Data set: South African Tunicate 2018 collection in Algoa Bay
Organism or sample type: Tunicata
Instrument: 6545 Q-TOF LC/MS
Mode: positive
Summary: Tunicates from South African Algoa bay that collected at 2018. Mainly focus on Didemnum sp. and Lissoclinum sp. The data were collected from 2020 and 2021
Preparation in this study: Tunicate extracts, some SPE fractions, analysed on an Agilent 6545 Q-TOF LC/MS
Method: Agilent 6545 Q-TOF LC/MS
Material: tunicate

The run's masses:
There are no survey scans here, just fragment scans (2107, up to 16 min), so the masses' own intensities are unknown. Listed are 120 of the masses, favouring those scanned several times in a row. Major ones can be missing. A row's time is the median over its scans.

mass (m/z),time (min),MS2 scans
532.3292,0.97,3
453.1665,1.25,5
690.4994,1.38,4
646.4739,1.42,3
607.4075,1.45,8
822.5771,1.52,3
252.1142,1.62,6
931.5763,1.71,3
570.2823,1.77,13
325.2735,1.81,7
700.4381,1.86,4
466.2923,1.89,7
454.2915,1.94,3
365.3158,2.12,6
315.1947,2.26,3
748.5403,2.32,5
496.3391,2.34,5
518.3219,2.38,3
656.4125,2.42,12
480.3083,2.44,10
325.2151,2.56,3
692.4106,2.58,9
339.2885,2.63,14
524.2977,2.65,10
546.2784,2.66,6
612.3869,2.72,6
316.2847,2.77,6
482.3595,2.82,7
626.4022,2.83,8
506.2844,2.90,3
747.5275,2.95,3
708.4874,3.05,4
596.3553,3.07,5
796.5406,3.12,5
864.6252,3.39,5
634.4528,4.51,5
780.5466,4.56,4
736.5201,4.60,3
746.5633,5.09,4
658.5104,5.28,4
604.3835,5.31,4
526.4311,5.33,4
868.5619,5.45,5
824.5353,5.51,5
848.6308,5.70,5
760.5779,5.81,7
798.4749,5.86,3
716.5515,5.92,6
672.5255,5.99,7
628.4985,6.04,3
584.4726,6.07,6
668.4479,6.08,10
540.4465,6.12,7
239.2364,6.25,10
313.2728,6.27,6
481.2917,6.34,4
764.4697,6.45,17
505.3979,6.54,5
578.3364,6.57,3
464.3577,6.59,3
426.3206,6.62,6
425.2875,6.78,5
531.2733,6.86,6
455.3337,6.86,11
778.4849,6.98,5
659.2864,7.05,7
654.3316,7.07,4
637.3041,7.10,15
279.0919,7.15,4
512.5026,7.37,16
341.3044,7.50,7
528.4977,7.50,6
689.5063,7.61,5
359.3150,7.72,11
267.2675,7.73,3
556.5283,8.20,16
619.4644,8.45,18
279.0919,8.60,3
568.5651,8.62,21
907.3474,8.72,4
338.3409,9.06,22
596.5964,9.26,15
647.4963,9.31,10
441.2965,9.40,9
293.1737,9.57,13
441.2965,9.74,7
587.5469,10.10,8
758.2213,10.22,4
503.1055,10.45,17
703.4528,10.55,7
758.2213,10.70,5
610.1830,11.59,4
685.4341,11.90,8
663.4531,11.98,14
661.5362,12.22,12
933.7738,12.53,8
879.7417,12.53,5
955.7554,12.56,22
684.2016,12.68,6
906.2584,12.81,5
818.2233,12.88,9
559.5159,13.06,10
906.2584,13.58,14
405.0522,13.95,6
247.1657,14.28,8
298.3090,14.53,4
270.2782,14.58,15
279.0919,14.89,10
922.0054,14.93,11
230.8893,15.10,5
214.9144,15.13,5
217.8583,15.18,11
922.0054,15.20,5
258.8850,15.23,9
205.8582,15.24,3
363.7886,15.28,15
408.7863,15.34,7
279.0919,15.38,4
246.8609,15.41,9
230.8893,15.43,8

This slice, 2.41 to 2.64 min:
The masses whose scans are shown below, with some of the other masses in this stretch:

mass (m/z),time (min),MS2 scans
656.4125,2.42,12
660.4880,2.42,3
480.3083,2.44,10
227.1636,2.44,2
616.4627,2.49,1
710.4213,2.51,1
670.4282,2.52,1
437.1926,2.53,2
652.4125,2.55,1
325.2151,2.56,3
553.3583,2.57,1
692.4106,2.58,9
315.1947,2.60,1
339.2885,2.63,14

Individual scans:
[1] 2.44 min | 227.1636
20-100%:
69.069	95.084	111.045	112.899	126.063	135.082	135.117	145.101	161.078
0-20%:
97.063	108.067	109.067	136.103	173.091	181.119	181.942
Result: Ion formula probably C13H23O3+. The call may need more than this one scan.
Fragment ions:
69.069 = C5H9+
111.045 = C6H7O2+
135.117 = C10H15+
145.101 = C11H13+

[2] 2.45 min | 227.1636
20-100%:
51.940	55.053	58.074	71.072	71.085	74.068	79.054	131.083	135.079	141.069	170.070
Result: Fragments with one fitting formula: 79.054 C6H7+, 71.085 C5H11+. Formula: undetermined. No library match.

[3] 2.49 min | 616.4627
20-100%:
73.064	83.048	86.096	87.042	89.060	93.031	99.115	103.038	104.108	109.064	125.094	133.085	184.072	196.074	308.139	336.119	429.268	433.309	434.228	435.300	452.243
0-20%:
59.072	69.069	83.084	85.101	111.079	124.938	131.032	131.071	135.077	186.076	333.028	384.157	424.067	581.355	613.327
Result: Fragments with one fitting formula: 89.060 C4H9O2+, 86.096 C5H12N+, 85.101 C6H13+, 69.069 C5H9+. Formula: undetermined. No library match.

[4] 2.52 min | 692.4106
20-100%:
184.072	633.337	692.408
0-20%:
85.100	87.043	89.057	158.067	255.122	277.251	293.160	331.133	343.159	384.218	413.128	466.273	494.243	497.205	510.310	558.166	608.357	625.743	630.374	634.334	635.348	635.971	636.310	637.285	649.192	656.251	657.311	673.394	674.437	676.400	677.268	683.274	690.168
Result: Losses from the precursor: C3H9N to 633.337. Fragments with one fitting formula: 87.043 C4H7O2+, 85.100 C6H13+. Formula: undetermined. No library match.

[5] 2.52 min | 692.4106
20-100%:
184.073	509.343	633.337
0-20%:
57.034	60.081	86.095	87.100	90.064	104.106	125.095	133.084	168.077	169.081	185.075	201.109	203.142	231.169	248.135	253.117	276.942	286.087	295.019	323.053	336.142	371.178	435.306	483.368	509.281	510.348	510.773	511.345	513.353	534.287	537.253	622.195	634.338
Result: Ion C34H63NO11P+, likely [M+H]+ of C34H62NO11P; structure open. This scan alone may not settle the call.
Fragment ions:
57.034 = C3H5O+
60.081 = C3H10N+
104.106 = C5H14NO+
125.095 = C8H13O+
203.142 = C14H19O+
286.087 = C19H12NO2+
336.142 = C10H27NO9P+
483.368 = C28H51O6+
513.353 = C25H54O8P+
633.337 = C31H54O11P+

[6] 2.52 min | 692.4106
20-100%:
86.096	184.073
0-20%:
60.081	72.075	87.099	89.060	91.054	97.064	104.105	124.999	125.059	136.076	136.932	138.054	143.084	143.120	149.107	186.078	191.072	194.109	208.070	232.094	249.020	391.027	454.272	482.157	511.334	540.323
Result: Ion C34H63NO11P+, likely [M+H]+ of C34H62NO11P; structure open.
Fragment ions:
60.081 = C3H10N+
86.096 = C5H12N+
91.054 = C7H7+
124.999 = C2H6O4P+
136.076 = C8H10NO+
138.054 = C7H8NO2+
232.094 = C6H19NO6P+
454.272 = C24H41NO5P+
511.334 = C32H48O3P+

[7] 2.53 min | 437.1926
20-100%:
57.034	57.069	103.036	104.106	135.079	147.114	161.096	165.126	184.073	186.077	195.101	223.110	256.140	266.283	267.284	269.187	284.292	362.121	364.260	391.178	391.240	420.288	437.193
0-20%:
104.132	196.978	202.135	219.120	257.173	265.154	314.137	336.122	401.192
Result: Fragments with one fitting formula: 57.069 C4H9+, 57.034 C3H5O+. Formula: undetermined. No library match.

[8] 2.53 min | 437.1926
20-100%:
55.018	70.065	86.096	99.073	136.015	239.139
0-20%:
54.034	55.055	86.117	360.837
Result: Fragments with one fitting formula: 86.096 C5H12N+, 70.065 C4H8N+, 55.055 C4H7+, 55.018 C3H3O+, 54.034 C3H4N+. Formula: undetermined. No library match.

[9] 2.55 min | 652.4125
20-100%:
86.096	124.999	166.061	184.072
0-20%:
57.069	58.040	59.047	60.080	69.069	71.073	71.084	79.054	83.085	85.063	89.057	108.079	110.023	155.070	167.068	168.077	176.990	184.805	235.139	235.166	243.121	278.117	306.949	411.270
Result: Fragments with one fitting formula: 86.096 C5H12N+, 83.085 C6H11+, 79.054 C6H7+, 69.069 C5H9+, 60.080 C3H10N+, 57.069 C4H9+. Formula: undetermined. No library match.

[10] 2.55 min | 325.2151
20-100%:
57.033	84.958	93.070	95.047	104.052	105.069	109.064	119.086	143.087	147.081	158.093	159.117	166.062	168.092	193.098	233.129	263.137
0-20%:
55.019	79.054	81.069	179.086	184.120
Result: [M+H]+ of C22H28O2; a weak lead is Etonogestrel, C#CC1(O)CCC2C3CCC4=CC(=O)CCC4C3C(=C)CC21CC or something close to it.

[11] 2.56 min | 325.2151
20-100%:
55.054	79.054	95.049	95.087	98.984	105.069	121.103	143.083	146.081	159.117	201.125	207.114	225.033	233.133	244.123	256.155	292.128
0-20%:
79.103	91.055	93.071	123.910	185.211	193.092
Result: Composition C22H29O2+; not identified further. This scan alone may not settle the call.

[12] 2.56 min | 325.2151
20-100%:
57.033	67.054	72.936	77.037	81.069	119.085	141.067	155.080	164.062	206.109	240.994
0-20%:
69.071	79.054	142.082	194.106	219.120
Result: Ion C22H29O2+, likely [M+H]+ of C22H28O2; structure open. This scan alone may not settle the call.
Fragment ions:
57.033 = C3H5O+
67.054 = C5H7+
69.071 = C5H9+
79.054 = C6H7+
81.069 = C6H9+
119.085 = C9H11+
164.062 = C13H8+•
206.109 = C16H14+•
Ranked candidates for C22H28O2 [M+H]+:
Etonogestrel, C#CC1(O)CCC2C3CCC4=CC(=O)CCC4C3C(=C)CC21CC: 0.05
CCOC(=O)C=C(C)C=CC=C(C)C=Cc1c(C)ccc(C)c1C (in silico): 0.04
COc1cc(C)c(C=CC(C)=CC=CC(C)=CC(C)=O)c(C)c1C: 0.03
something else: 0.88

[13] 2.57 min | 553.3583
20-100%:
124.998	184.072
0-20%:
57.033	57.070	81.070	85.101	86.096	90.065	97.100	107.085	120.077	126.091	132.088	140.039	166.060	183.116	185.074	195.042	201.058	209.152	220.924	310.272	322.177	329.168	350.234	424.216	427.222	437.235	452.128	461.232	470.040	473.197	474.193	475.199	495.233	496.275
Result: Fragments with one fitting formula: 107.085 C8H11+, 97.100 C7H13+, 86.096 C5H12N+, 85.101 C6H13+, 81.070 C6H9+, 57.070 C4H9+, 57.033 C3H5O+. Formula: undetermined. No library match.

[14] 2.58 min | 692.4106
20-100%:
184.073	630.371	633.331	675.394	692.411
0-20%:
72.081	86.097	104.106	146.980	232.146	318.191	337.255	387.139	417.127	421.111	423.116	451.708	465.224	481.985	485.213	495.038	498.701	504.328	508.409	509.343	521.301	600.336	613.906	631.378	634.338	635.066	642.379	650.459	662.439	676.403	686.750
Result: Ion C34H63NO11P+, likely [M+H]+ of C34H62NO11P; structure open. Class: Glycerophospholipids. This scan alone may not settle the call.
Fragment ions:
72.081 = C4H10N+
86.097 = C5H12N+
146.980 = C3HNO6+•
318.191 = C15H28NO6+
465.224 = C21H38O9P+
485.213 = C20H38O11P+
504.328 = C22H51NO9P+
508.409 = C27H59NO5P+
634.338 = C30H53NO11P+
692.411 = C34H63NO11P+ (precursor)

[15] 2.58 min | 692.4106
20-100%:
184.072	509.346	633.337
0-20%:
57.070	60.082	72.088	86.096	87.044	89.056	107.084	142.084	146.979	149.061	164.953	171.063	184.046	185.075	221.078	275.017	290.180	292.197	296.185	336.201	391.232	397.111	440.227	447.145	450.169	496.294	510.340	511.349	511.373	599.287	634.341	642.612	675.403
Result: Ion C34H63NO11P+, likely [M+H]+ of C34H62NO11P; structure open. This scan alone may not settle the call.
Fragment ions:
57.070 = C4H9+
86.096 = C5H12N+
87.044 = C4H7O2+
184.046 = C4H10NO7+
296.185 = C16H26NO4+
336.201 = C15H30NO7+
509.346 = C29H49O7+
510.340 = C28H48NO7+
511.373 = C26H56O7P+
633.337 = C31H54O11P+

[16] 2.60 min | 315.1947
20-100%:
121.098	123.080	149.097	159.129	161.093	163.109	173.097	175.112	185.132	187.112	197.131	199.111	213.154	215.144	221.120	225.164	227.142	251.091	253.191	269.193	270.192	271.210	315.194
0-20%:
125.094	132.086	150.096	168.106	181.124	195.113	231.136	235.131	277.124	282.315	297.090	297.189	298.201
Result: Ion C20H27O3+, likely [M+H]+ of C20H26O3; structure open.

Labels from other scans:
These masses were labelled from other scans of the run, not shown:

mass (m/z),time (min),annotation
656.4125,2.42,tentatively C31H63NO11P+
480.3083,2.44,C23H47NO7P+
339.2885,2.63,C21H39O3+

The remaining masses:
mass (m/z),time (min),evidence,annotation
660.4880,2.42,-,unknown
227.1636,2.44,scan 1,tentatively C13H23O3+
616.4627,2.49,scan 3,unknown
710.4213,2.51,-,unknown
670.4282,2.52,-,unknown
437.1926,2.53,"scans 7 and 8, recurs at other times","unknown (perhaps background, or a peak's tail)"
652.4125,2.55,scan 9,unknown
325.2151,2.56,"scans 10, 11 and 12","tentatively Etonogestrel or an isomer, C22H28O2 [M+H]+"
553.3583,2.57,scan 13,unknown
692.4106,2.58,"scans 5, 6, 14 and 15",probably C34H62NO11P [M+H]+
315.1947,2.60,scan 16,probably C20H26O3 [M+H]+